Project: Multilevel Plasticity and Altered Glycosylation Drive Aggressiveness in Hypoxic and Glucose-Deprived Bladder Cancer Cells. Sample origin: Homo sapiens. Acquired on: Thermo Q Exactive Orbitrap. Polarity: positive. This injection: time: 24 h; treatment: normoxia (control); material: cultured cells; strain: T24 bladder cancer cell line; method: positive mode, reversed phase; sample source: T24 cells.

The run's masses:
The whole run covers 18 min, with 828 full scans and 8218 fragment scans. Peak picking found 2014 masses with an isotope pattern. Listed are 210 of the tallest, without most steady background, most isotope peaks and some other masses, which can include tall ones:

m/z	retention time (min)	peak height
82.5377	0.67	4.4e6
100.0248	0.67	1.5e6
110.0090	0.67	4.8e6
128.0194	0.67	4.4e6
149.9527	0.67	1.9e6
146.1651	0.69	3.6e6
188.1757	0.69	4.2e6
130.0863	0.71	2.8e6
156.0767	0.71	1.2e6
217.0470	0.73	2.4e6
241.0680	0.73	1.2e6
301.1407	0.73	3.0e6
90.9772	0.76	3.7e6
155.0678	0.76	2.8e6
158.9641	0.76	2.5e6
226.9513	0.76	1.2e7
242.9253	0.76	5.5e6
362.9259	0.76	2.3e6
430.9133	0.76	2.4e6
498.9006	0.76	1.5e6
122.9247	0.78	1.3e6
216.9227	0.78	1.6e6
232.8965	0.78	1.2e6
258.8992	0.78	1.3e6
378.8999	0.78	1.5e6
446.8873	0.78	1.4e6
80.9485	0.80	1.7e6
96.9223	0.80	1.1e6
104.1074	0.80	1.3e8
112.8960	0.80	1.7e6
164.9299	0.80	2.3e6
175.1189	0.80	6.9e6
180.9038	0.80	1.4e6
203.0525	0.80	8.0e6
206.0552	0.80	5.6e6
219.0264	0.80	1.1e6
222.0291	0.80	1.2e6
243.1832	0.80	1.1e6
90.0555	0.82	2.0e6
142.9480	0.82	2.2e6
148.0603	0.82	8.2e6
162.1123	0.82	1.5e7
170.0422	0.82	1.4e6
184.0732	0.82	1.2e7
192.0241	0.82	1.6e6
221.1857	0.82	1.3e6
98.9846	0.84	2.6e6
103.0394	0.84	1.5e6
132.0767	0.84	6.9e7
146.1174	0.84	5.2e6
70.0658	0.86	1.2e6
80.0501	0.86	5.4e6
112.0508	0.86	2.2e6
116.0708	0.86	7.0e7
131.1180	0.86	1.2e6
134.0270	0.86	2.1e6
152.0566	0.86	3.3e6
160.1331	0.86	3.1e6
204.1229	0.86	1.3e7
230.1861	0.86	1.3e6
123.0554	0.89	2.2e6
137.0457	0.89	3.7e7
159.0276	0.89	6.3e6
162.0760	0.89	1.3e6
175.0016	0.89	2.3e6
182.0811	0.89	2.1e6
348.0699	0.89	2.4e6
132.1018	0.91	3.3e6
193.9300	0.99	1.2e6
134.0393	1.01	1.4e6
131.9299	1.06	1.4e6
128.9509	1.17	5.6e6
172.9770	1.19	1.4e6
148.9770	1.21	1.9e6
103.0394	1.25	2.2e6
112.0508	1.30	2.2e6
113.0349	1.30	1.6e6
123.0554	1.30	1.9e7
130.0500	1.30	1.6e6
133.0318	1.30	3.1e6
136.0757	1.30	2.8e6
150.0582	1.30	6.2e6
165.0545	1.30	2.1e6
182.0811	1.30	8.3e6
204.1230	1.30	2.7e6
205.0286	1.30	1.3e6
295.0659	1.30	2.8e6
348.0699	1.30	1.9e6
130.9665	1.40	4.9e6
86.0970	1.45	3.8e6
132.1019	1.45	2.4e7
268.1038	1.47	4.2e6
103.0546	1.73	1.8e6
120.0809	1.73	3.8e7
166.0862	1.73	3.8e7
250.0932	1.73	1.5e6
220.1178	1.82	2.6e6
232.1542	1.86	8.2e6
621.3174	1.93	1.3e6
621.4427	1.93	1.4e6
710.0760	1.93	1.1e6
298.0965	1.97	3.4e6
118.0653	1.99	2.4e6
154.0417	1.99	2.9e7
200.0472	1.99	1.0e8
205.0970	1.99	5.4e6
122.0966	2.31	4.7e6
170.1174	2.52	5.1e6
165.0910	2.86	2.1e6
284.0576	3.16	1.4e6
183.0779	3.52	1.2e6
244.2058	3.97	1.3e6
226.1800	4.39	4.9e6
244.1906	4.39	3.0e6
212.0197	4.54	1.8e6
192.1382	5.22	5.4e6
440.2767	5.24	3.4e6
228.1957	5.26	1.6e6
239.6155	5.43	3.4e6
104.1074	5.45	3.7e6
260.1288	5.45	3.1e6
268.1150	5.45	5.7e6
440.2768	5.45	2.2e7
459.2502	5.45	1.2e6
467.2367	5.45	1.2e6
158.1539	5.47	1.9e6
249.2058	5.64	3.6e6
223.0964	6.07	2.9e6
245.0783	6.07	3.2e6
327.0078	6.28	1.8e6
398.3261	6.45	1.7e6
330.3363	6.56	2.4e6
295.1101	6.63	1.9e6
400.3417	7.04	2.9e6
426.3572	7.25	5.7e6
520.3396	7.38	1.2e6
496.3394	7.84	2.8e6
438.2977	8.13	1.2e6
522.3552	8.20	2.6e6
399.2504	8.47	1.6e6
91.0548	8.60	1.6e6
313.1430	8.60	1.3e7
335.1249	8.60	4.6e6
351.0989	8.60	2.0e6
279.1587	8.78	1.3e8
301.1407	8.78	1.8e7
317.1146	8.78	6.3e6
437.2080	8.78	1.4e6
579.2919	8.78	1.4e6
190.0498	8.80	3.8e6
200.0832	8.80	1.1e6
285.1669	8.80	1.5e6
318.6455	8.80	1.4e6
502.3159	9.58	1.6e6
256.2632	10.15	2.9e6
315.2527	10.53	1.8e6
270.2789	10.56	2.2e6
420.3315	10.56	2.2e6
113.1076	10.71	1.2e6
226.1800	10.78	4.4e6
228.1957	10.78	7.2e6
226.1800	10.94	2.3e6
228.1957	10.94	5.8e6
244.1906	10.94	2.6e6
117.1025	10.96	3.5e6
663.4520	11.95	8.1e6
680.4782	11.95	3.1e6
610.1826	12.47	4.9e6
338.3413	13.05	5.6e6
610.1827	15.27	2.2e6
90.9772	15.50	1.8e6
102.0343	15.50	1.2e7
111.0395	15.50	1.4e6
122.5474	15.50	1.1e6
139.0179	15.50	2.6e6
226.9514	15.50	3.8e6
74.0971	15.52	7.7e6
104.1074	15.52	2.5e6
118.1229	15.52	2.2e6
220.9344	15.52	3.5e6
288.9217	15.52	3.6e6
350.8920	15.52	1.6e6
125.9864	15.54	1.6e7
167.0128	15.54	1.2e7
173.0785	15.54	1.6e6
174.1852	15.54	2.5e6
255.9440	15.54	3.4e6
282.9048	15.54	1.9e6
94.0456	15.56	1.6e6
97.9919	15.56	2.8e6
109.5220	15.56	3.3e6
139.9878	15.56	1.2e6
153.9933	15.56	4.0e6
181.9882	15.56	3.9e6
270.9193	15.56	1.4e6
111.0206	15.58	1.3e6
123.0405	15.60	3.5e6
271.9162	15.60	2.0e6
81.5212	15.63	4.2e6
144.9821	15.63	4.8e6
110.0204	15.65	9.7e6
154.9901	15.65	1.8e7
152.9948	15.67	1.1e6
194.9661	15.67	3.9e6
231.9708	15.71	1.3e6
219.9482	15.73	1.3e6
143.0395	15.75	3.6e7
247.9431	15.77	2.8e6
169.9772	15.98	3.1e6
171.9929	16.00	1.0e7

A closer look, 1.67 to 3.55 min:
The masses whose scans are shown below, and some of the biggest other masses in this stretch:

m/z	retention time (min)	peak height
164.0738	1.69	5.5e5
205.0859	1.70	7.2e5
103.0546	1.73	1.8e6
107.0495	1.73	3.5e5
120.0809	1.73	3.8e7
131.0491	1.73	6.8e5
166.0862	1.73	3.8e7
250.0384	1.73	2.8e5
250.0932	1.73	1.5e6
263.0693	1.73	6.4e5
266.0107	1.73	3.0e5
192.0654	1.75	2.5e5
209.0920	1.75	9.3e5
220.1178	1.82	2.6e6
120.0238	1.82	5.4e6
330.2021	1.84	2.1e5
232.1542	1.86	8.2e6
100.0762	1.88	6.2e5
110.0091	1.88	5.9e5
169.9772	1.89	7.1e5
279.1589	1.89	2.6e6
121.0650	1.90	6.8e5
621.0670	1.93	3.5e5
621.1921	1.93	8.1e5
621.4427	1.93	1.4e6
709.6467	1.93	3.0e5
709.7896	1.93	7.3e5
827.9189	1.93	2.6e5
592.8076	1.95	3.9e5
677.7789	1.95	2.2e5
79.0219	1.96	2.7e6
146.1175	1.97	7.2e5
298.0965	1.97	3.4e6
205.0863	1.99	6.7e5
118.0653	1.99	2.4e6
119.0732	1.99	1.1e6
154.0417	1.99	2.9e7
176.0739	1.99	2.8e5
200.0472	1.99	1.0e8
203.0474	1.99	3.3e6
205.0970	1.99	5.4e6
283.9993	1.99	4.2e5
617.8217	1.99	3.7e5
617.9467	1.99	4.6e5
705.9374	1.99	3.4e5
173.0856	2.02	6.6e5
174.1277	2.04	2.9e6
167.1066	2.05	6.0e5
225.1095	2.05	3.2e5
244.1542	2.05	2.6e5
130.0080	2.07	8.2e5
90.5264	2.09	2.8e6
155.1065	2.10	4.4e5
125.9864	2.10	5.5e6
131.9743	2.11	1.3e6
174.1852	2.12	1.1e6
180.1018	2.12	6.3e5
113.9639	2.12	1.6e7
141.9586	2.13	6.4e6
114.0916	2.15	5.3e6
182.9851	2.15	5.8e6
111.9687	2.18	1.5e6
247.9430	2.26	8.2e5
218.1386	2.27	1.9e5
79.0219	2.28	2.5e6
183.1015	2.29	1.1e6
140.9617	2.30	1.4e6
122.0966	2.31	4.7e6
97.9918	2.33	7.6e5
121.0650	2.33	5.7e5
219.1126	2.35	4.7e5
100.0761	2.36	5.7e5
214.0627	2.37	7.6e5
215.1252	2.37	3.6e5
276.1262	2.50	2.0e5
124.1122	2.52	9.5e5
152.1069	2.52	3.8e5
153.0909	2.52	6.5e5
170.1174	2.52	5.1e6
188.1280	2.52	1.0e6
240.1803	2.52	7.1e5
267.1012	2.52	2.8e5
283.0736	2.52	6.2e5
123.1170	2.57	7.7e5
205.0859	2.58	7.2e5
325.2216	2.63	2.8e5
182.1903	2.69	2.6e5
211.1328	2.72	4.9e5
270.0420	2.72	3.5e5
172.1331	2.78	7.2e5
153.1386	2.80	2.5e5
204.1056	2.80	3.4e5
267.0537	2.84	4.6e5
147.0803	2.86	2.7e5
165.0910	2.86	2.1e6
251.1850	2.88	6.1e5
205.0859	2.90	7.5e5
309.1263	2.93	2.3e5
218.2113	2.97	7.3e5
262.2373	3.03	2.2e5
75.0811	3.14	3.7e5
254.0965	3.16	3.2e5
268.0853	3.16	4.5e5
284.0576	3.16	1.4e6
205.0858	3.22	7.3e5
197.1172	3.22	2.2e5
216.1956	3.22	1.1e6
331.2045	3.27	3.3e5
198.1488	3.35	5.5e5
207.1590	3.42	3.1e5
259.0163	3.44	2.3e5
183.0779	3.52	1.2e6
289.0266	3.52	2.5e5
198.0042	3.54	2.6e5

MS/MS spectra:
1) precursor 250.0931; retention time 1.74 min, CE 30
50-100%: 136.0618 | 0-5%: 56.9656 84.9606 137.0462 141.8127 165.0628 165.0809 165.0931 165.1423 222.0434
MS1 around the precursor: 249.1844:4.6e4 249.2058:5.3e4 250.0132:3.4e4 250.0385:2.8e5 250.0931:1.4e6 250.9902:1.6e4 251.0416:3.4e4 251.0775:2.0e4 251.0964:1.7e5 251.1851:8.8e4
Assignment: No confident formula. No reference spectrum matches.

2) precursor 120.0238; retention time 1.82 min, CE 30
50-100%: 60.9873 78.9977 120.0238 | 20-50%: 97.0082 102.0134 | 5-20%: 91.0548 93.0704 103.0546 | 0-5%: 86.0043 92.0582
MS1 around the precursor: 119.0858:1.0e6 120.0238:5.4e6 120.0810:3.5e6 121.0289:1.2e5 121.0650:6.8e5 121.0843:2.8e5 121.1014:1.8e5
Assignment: Precursor loses H2O to 102.0134. No confident formula. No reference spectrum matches.

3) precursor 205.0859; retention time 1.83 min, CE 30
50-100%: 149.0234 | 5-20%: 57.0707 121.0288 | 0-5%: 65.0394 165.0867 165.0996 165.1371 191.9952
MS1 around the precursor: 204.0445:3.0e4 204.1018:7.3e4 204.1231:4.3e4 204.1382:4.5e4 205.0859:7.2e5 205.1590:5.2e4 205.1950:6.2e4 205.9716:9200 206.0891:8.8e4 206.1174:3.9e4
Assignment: Ion formula C12H13O3+; adduct and structure open. Confidence 1.00. Likely class: Benzene and substituted derivatives.
Peak formulas, by exact mass:
- 57.0707 = C4H9+ loss of C8H4O3
- 121.0288 = C7H5O2+ loss of C5H8O
- 149.0234 = C8H5O3+ loss of C4H8

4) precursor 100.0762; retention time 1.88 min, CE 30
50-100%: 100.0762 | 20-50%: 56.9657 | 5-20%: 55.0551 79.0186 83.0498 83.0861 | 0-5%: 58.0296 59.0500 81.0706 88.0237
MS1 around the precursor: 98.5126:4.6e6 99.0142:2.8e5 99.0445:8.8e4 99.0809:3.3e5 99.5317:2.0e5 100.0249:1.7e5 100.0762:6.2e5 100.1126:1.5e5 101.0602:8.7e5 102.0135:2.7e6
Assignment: Ion formula probably C5H10NO+. The spectrum may be mixed.

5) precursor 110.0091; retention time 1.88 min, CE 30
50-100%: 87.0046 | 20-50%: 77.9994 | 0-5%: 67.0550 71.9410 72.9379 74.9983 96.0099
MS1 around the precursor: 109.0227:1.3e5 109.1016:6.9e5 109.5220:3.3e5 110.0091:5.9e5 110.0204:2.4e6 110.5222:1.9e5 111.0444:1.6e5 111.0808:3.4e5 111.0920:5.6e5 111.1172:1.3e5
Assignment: Probably not a sample metabolite as such: magnesium adduct ion, MgC3H4NO2+. Confidence 0.76. The spectrum may be mixed.

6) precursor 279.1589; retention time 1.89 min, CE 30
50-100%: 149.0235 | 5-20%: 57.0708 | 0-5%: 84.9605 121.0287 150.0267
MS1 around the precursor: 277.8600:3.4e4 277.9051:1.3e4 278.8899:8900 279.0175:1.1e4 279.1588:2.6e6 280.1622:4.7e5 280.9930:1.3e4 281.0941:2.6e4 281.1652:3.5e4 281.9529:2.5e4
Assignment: Tentatively Dibutyl phthalate, CCCCOC(=O)c1ccccc1C(=O)OCCCC or a related isomer (C16H22O4, [M+H]+). Confidence 0.68. Likely class: Benzene and substituted derivatives.
Peak formulas, by exact mass:
- 57.0708 = C4H9+
- 149.0235 = C8H5O3+ loss of C8H18O

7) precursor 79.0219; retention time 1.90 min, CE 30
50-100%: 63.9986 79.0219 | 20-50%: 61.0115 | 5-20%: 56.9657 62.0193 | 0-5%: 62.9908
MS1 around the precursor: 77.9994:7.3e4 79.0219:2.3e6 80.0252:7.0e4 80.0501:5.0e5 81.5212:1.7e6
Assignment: Ion formula probably C2H7OS+. Confidence 0.90.
Candidates for C2H6OS [M+H]+, with the chance of each:
- Dimethyl sulfoxide, C[S+](C)[O-]: 0.41
- 2-Mercaptoethanol, OCCS: 0.04
- none of these: 0.55
Peak formulas, by exact mass:
- 61.0115 = C2H5S+ loss of H2O
- 79.0219 = C2H7OS+ (precursor)

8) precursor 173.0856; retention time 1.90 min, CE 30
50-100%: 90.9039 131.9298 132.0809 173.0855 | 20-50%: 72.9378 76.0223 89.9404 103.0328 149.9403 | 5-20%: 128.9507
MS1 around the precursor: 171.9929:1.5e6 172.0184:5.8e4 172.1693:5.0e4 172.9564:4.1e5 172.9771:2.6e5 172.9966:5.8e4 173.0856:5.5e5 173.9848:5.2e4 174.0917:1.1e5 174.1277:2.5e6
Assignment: Ion formula probably C6H13N4S+. Much of the strong signal is not assigned to this ion. The spectrum may be mixed.

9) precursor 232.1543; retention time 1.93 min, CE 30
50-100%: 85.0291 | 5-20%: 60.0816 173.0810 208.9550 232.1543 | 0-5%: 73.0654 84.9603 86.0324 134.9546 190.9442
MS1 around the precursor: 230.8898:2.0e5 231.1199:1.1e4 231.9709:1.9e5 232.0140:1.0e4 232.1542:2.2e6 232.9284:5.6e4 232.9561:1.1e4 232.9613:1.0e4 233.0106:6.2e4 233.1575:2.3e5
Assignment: Lipid: CAR 4:0 (C11H21NO4, [M+H]+).
Peak formulas, by exact mass:
- 60.0816 = C3H10N+ loss of C8H12O4
- 85.0291 = C4H5O2+ loss of C7H17NO2
- 173.0810 = C8H13O4+ loss of C3H9N
- 232.1543 = C11H22NO4+ (precursor)

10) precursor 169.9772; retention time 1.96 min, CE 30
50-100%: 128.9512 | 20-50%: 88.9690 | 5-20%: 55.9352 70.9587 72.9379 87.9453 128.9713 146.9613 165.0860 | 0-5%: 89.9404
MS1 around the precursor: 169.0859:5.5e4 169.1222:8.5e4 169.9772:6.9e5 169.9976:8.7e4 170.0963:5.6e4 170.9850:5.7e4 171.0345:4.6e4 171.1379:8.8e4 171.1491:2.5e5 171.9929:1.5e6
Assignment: Likely inorganic or metal-containing ion. Confidence 0.80.

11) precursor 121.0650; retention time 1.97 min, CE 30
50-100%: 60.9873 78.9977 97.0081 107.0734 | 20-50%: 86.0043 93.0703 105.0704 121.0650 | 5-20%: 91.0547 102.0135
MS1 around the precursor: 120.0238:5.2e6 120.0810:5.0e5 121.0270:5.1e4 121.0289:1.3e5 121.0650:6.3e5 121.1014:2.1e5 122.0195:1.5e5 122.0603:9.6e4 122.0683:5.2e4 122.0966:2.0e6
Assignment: Ion formula probably C8H9O+. The call may need more than this one scan. Much of the strong signal is not assigned to this ion.

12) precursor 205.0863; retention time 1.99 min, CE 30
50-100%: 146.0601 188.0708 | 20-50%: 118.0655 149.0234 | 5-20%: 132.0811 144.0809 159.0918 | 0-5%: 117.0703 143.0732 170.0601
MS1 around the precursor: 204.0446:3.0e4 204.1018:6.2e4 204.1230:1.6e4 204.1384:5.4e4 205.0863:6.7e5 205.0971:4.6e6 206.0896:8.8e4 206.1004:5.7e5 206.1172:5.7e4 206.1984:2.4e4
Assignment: Ion formula C12H13O3+; adduct and structure open. A better scan would help confirm this. Much of the strong signal is not assigned to this ion. The spectrum may be mixed.

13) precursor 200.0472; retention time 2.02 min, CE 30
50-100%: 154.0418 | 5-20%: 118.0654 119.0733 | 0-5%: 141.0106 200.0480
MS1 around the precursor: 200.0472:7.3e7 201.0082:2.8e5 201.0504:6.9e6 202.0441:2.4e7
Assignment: Likely Fenclonine, NC(Cc1ccc(Cl)cc1)C(=O)O (C9H10ClNO2, [M+H]+). Confidence 0.87. Likely class: Carboxylic acids and derivatives.
Candidates for C9H10ClNO2 [M+H]+, with the chance of each:
- Fenclonine, NC(Cc1ccc(Cl)cc1)C(=O)O: 0.87
- none of these: 0.13
Peak formulas, by exact mass:
- 118.0654 = C8H8N+ loss of CH3ClO2
- 119.0733 = C8H9N+•
- 154.0418 = C8H9ClN+ loss of CH2O2
- 200.0480 = C9H11ClNO2+ (precursor)

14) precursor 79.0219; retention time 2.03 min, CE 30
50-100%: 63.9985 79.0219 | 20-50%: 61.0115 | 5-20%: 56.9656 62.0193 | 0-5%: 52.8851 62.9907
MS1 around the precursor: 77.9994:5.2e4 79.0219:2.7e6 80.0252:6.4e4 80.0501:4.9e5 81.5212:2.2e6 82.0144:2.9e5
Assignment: Ion formula probably C2H7OS+. Confidence 0.90.
Candidates for C2H6OS [M+H]+, with the chance of each:
- Dimethyl sulfoxide, C[S+](C)[O-]: 0.41
- 2-Mercaptoethanol, OCCS: 0.04
- none of these: 0.55
Peak formulas, by exact mass:
- 61.0115 = C2H5S+ loss of H2O
- 79.0219 = C2H7OS+ (precursor)

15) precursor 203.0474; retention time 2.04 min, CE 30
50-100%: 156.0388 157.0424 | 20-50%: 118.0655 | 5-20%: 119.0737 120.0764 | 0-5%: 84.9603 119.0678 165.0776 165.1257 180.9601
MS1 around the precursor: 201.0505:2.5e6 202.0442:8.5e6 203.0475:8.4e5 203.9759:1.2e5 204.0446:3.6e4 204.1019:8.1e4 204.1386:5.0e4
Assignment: Precursor loses CH2O2 to 157.0424. No confident formula. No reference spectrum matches.

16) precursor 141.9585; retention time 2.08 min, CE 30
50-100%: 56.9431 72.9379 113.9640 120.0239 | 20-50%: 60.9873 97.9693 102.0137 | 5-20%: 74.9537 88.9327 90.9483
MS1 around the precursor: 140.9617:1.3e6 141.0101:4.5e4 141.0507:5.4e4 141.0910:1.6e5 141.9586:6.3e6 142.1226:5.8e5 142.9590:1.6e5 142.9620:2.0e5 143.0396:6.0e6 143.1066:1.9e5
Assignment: Likely inorganic or metal-containing ion. Confidence 0.80.

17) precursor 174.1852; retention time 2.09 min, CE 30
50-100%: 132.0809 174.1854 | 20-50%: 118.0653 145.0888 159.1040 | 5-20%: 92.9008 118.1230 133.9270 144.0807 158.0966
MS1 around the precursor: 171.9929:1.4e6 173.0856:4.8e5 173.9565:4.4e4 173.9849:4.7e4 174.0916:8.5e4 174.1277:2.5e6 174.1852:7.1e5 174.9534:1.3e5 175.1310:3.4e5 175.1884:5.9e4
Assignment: Ion formula probably C10H24NO+. The spectrum may be mixed.

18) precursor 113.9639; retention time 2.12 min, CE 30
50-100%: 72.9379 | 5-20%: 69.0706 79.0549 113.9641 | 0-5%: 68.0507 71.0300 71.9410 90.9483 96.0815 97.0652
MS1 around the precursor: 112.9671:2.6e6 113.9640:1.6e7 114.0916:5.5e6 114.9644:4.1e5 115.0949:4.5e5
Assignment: No confident formula. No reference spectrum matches.

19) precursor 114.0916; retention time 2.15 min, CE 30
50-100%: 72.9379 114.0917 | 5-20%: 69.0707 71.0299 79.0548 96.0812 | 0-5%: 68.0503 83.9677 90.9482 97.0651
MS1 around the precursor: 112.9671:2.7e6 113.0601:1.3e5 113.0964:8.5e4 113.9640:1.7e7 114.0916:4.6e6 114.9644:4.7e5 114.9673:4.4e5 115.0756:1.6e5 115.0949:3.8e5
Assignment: Ion formula probably C6H12NO+. Much of the strong signal is not assigned to this ion. The spectrum may be mixed.

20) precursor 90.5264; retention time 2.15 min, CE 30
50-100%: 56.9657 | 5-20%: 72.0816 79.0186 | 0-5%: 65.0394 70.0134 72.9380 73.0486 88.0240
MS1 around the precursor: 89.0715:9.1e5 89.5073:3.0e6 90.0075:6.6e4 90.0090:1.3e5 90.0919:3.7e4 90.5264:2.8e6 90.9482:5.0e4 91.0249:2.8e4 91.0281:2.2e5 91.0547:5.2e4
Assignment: No confident formula. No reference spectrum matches.

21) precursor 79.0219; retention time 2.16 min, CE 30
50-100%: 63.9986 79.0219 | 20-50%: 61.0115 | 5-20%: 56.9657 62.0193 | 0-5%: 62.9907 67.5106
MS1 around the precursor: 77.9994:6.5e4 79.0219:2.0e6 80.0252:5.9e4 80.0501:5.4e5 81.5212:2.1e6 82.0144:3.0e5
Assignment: Ion formula probably C2H7OS+. Confidence 0.90.
Candidates for C2H6OS [M+H]+, with the chance of each:
- Dimethyl sulfoxide, C[S+](C)[O-]: 0.41
- 2-Mercaptoethanol, OCCS: 0.04
- none of these: 0.55
Peak formulas, by exact mass:
- 61.0115 = C2H5S+ loss of H2O
- 79.0219 = C2H7OS+ (precursor)

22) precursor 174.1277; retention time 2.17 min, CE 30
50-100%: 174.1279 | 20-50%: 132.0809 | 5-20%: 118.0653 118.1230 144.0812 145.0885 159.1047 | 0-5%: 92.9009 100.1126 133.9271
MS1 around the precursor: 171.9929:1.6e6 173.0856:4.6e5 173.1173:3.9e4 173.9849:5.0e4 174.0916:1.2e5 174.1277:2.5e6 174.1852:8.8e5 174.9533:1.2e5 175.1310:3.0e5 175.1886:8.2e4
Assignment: Likely 2,2,4-Trimethyl-1,2-dihydroquinoline, CC1=CC(C)(C)Nc2ccccc21 (C12H15N, [M+H]+). Confidence 0.86. Likely class: Quinolines and derivatives.
Candidates for C12H15N [M+H]+, with the chance of each:
- 2,2,4-Trimethyl-1,2-dihydroquinoline, CC1=CC(C)(C)Nc2ccccc21: 0.86
- none of these: 0.14
Peak formulas, by exact mass:
- 118.0653 = C8H8N+ loss of C4H8
- 132.0809 = C9H10N+ loss of C3H6
- 144.0812 = C10H10N+ loss of C2H6
- 145.0885 = C10H11N+•
- 159.1047 = C11H13N+•
- 174.1279 = C12H16N+ (precursor)

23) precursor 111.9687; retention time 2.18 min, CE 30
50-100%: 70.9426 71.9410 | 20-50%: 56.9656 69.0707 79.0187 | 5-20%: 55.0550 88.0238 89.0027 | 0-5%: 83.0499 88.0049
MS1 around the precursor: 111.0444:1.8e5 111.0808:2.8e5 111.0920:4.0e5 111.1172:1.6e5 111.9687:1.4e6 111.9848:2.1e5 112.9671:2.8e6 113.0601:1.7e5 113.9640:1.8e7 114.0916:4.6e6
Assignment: No confident formula. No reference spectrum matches.

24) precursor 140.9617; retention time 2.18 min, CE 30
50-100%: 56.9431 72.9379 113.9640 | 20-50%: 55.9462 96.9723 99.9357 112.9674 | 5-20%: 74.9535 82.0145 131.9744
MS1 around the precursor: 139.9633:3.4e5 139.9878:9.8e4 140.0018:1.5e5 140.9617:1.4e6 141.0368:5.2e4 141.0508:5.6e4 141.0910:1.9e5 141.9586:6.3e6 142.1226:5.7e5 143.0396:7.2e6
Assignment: Likely inorganic or metal-containing ion. Confidence 0.80.

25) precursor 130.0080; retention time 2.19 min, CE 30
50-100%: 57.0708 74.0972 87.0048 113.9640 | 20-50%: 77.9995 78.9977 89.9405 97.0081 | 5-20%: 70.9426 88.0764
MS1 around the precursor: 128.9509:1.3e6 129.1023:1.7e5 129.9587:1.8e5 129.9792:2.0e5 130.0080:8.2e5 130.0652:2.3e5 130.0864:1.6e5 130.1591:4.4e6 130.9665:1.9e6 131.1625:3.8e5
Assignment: No confident formula. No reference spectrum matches. The spectrum may be mixed.

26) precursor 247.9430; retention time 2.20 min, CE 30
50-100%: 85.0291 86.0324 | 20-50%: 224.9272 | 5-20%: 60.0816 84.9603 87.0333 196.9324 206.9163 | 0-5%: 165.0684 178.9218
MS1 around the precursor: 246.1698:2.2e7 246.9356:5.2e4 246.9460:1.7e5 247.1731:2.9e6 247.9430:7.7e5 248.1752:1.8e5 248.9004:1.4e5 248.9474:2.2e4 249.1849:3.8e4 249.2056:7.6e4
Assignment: Likely inorganic or metal-containing ion. A better scan would help confirm this. Confidence 0.78. The spectrum may be mixed.

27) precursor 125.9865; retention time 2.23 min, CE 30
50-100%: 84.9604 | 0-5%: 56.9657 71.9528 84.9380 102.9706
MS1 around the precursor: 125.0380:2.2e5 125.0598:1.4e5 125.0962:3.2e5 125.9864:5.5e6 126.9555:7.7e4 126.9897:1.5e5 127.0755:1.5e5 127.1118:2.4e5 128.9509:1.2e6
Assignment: Likely inorganic or metal-containing ion. Confidence 0.80.

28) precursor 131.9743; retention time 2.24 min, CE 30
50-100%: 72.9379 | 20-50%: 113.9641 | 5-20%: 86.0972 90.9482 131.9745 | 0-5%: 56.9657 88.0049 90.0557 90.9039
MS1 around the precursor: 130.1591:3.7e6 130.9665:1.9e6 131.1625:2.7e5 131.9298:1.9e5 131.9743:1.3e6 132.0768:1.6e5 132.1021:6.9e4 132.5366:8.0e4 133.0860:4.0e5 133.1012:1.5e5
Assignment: Likely inorganic or metal-containing ion. Confidence 0.80.

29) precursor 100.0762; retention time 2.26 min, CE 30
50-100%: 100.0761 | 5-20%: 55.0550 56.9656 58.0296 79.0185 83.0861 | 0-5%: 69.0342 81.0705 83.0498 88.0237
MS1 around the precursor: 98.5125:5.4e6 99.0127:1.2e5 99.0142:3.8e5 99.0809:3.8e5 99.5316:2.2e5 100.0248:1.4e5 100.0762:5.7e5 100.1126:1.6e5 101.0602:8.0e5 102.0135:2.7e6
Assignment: Ion formula probably C5H10NO+. The spectrum may be mixed.

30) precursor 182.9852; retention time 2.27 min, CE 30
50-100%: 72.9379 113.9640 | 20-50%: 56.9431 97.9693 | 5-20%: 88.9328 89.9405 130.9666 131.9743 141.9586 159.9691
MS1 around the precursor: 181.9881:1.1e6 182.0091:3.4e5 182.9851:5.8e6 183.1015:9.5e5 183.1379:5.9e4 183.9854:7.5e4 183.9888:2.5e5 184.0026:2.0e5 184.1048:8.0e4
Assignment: Likely inorganic or metal-containing ion. Confidence 0.80.

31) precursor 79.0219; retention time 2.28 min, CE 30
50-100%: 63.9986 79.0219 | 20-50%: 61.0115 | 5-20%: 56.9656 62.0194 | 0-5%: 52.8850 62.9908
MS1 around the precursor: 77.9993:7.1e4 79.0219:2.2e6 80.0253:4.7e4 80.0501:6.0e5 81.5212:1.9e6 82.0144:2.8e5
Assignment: Ion formula probably C2H7OS+. Confidence 0.90.
Candidates for C2H6OS [M+H]+, with the chance of each:
- Dimethyl sulfoxide, C[S+](C)[O-]: 0.41
- 2-Mercaptoethanol, OCCS: 0.04
- none of these: 0.55
Peak formulas, by exact mass:
- 61.0115 = C2H5S+ loss of H2O
- 79.0219 = C2H7OS+ (precursor)

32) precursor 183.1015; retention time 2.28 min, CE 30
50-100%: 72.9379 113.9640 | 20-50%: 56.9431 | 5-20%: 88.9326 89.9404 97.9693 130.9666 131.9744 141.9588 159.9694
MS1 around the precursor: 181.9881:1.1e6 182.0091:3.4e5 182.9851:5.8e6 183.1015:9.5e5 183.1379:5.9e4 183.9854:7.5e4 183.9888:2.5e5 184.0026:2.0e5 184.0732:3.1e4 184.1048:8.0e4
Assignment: Likely inorganic or metal-containing ion. Confidence 0.80. The spectrum may be mixed.

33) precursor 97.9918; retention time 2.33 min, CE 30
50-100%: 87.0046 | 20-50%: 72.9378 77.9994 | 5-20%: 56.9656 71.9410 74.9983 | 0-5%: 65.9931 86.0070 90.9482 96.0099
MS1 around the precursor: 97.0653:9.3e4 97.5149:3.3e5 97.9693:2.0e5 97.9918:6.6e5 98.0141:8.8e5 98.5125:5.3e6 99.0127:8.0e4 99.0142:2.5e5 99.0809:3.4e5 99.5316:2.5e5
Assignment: Probably not a sample metabolite as such: magnesium adduct ion, MgC2H4NS+. A better scan would help confirm this. Confidence 0.89. The spectrum may be mixed.

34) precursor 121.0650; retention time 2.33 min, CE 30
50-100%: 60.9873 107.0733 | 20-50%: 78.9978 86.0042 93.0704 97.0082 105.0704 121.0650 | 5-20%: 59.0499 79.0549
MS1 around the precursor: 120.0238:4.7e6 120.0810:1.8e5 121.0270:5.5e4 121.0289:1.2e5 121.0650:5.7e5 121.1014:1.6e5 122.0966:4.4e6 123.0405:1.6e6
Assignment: Ion formula probably C8H9O+. The call may need more than this one scan. Much of the strong signal is not assigned to this ion.

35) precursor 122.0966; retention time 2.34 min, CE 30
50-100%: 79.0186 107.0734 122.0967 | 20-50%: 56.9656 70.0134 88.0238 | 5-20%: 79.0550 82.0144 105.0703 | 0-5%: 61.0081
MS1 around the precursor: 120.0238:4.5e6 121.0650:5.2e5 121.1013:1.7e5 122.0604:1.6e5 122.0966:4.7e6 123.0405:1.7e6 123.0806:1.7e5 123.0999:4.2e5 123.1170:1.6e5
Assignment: Ion C8H12N+, likely [M+H]+ of C8H11N; structure open.

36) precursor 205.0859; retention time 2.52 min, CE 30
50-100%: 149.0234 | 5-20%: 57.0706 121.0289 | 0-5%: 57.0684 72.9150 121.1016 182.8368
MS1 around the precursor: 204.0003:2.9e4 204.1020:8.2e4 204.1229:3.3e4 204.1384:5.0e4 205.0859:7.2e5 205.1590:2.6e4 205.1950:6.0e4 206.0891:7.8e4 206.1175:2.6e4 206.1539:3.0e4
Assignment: Ion formula C12H13O3+; adduct and structure open. Confidence 1.00. Likely class: Benzene and substituted derivatives.
Peak formulas, by exact mass:
- 57.0706 = C4H9+ loss of C8H4O3
- 121.0289 = C7H5O2+ loss of C5H8O
- 149.0234 = C8H5O3+ loss of C4H8

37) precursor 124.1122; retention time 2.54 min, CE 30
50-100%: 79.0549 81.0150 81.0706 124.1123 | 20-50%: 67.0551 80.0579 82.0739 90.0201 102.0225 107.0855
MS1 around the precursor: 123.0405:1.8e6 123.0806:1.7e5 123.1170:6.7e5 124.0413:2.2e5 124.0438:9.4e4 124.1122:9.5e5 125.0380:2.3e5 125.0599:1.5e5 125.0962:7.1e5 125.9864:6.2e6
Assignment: Ion formula probably C8H14N+.

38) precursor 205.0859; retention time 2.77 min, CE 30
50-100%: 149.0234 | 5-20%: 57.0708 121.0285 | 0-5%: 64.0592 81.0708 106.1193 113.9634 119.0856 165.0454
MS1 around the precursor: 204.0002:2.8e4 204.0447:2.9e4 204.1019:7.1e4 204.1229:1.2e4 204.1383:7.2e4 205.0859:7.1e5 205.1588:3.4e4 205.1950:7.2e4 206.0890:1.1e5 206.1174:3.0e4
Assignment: Ion formula C12H13O3+; adduct and structure open. Confidence 1.00. Likely class: Benzene and substituted derivatives.
Peak formulas, by exact mass:
- 57.0708 = C4H9+ loss of C8H4O3
- 121.0285 = C7H5O2+ loss of C5H8O
- 149.0234 = C8H5O3+ loss of C4H8

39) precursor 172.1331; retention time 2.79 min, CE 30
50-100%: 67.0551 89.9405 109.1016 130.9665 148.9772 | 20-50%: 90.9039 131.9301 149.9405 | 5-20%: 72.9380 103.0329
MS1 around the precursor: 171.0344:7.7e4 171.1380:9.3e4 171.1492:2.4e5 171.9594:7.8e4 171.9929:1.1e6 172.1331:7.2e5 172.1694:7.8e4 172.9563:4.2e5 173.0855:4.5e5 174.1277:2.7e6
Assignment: Ion formula C9H18NO2+; adduct and structure open. Much of the strong signal is not assigned to this ion. The spectrum may be mixed.

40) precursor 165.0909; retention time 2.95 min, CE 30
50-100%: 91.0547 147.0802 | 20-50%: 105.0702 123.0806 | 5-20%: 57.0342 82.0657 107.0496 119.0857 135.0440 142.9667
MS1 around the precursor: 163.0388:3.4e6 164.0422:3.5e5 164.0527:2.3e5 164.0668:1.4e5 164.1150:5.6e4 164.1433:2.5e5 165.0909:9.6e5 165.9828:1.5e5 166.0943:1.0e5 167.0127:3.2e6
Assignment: Ion C10H13O2+, likely [M+H]+ of C10H12O2; structure open. Confidence 0.97.
Candidates for C10H12O2 [M+H]+, with the chance of each:
- p-Methoxy coumaryl alcohol, COc1ccc(C=CCO)cc1: 0.29
- Eugenol, C=CCc1ccc(O)c(OC)c1: 0.08
- none of these: 0.63
Peak formulas, by exact mass:
- 57.0342 = C3H5O+ loss of C7H8O
- 91.0547 = C7H7+ loss of C3H6O2
- 105.0702 = C8H9+ loss of C2H4O2
- 107.0496 = C7H7O+ loss of C3H6O
- 119.0857 = C9H11+ loss of CH2O2
- 123.0806 = C8H11O+ loss of C2H2O
- 135.0440 = C8H7O2+ loss of C2H6
- 147.0802 = C10H11O+ loss of H2O

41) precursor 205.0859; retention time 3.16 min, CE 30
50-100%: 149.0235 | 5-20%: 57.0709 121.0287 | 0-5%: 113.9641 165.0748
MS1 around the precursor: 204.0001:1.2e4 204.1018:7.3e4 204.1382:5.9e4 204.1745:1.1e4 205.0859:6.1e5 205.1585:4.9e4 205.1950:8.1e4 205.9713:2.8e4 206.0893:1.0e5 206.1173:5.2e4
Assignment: Ion formula C12H13O3+; adduct and structure open. Confidence 1.00.
Candidates for C12H14O4 [M+H-H2O]+, with the chance of each:
- Monobutyl phthalate, CCCCOC(=O)c1ccccc1C(=O)O: 0.27
- Diethyl phthalate, CCOC(=O)c1ccccc1C(=O)OCC: 0.07
- none of these: 0.66
Peak formulas, by exact mass:
- 57.0709 = C4H9+ loss of C8H4O3
- 121.0287 = C7H5O2+ loss of C5H8O
- 149.0235 = C8H5O3+ loss of C4H8

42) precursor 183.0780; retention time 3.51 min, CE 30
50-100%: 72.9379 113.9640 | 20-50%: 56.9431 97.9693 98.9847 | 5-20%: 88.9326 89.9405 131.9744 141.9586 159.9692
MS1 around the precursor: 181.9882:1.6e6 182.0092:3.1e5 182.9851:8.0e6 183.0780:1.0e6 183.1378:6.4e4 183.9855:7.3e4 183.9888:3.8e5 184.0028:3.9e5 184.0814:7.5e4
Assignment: Ion formula C6H16O4P+; adduct and structure open. Much of the strong signal is not assigned to this ion. The spectrum may be mixed.

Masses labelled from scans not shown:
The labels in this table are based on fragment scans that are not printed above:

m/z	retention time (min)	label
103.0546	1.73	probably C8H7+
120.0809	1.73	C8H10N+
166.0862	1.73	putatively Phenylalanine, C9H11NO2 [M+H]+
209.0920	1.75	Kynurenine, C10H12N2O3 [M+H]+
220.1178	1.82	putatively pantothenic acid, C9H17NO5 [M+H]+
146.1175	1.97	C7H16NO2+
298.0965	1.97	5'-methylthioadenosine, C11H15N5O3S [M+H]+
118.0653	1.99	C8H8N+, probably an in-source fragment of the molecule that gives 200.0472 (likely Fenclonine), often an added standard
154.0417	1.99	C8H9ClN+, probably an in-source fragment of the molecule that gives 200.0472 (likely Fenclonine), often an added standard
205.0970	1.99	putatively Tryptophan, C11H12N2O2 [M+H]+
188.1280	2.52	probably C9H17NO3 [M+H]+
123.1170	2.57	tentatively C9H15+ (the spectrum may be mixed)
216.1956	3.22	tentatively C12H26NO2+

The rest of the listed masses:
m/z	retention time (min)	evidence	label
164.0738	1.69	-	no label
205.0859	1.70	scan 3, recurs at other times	C12H13O3+ (perhaps background, or a peak's tail)
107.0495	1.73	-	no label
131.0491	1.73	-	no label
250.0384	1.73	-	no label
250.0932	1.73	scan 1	no label
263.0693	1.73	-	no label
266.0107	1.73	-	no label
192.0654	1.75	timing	probably [M+H-NH3]+ of the molecule that gives 209.0920 (Kynurenine)
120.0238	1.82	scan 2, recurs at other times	no label (perhaps background, or a peak's tail)
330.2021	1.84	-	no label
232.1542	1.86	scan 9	CAR 4:0, C11H21NO4 [M+H]+
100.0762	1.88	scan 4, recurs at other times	tentatively C5H10NO+ (the spectrum may be mixed) (perhaps background, or a peak's tail)
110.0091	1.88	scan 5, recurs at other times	probably a magnesium adduct ion (perhaps background, or a peak's tail)
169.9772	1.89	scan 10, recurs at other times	probably an inorganic or metal-containing ion (perhaps background, or a peak's tail)
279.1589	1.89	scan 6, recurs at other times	tentatively Dibutyl phthalate or an isomer, C16H22O4 [M+H]+, usually a lab contaminant (perhaps background, or a peak's tail)
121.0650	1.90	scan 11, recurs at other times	tentatively C8H9O+ (the spectrum may be mixed) (perhaps background, or a peak's tail)
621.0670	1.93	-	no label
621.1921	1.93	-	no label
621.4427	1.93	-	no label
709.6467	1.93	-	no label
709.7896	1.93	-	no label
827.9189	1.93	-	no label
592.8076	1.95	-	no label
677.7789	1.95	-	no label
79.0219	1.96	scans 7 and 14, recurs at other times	tentatively C2H7OS+ (perhaps background, or a peak's tail)
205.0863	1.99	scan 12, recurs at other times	probably C12H13O3+ (the spectrum may be mixed) (perhaps background, or a peak's tail)
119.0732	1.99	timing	probably an in-source fragment of the molecule that gives 200.0472 (likely Fenclonine), often an added standard
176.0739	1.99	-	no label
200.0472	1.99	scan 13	likely Fenclonine, C9H10ClNO2 [M+H]+, often an added standard
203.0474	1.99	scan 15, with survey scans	probably an isotope peak of 200.0472
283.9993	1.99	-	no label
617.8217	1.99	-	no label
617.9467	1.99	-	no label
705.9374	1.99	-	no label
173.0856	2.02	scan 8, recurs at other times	tentatively C6H13N4S+ (the spectrum may be mixed) (perhaps background, or a peak's tail)
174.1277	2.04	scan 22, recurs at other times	likely 2,2,4-Trimethyl-1,2-dihydroquinoline, C12H15N [M+H]+, usually a lab contaminant (perhaps background, or a peak's tail)
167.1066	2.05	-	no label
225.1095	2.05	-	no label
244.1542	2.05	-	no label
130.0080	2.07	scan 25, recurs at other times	no label (perhaps background, or a peak's tail)
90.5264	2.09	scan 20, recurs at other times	no label (perhaps background, or a peak's tail)
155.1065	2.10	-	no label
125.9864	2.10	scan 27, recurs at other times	probably an inorganic or metal-containing ion (perhaps background, or a peak's tail)
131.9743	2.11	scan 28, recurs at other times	probably an inorganic or metal-containing ion (perhaps background, or a peak's tail)
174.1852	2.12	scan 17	tentatively C10H24NO+ (the spectrum may be mixed)
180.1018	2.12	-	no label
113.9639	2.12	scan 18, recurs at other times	no label (perhaps background, or a peak's tail)
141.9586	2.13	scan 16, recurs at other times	probably an inorganic or metal-containing ion (perhaps background, or a peak's tail)
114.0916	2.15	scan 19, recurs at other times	tentatively C6H12NO+ (the spectrum may be mixed) (perhaps background, or a peak's tail)
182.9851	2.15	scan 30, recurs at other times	probably an inorganic or metal-containing ion (perhaps background, or a peak's tail)
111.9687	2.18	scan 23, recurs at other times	no label (perhaps background, or a peak's tail)
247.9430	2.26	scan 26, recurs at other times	probably an inorganic or metal-containing ion (perhaps background, or a peak's tail)
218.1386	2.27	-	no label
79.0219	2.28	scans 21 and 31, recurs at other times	tentatively C2H7OS+ (perhaps background, or a peak's tail)
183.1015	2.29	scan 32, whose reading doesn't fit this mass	no label
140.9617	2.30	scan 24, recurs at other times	probably an inorganic or metal-containing ion (perhaps background, or a peak's tail)
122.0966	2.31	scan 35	probably C8H11N [M+H]+
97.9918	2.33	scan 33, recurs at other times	probably a magnesium adduct ion (perhaps background, or a peak's tail)
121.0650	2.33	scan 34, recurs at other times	tentatively C8H9O+ (the spectrum may be mixed) (perhaps background, or a peak's tail)
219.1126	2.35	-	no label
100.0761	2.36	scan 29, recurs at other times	tentatively C5H10NO+ (the spectrum may be mixed) (perhaps background, or a peak's tail)
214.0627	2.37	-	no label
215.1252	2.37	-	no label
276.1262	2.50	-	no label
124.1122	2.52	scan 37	tentatively C8H14N+
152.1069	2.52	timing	probably [M+H-2H2O]+ of the molecule that gives 188.1280 (C9H17NO3)
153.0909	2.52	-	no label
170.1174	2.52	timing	probably [M+H-H2O]+ of the molecule that gives 188.1280 (C9H17NO3)
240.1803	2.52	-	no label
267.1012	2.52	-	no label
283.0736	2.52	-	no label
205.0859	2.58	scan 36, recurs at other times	C12H13O3+ (perhaps background, or a peak's tail)
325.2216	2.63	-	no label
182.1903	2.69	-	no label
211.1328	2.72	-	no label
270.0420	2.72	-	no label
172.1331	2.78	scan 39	probably C9H18NO2+ (the spectrum may be mixed)
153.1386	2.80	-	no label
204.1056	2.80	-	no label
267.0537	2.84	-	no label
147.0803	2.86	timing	probably [M+H-H2O]+ of the molecule that gives 165.0910 (C10H12O2)
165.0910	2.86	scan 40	probably C10H12O2 [M+H]+
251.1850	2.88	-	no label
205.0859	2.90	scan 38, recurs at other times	C12H13O3+ (perhaps background, or a peak's tail)
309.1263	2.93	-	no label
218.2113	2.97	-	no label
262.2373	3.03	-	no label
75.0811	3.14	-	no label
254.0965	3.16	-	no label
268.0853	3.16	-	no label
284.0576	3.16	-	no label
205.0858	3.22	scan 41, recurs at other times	C12H13O3+ (perhaps background, or a peak's tail)
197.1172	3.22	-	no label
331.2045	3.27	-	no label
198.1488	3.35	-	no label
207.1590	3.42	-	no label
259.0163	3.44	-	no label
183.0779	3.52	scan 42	probably C6H16O4P+ (the spectrum may be mixed)
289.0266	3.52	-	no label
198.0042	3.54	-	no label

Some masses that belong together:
- At 1.75 min, 2 masses probably come from one molecule, Kynurenine (C10H12N2O3): 209.0920 [M+H]+ and 192.0654 [M+H-NH3]+.
- At 1.99 min, 4 masses probably come from one molecule, likely Fenclonine (C9H10ClNO2), often an added standard: 200.0472 [M+H]+, 118.0653 fragment, 119.0732 fragment and 154.0417 fragment.
- At 2.52 min, 3 masses probably come from one molecule, C9H17NO3: 188.1280 [M+H]+, 170.1174 [M+H-H2O]+ and 152.1069 [M+H-2H2O]+.
- At 2.86 min, 2 masses probably come from one molecule, C10H12O2: 165.0910 [M+H]+ and 147.0803 [M+H-H2O]+.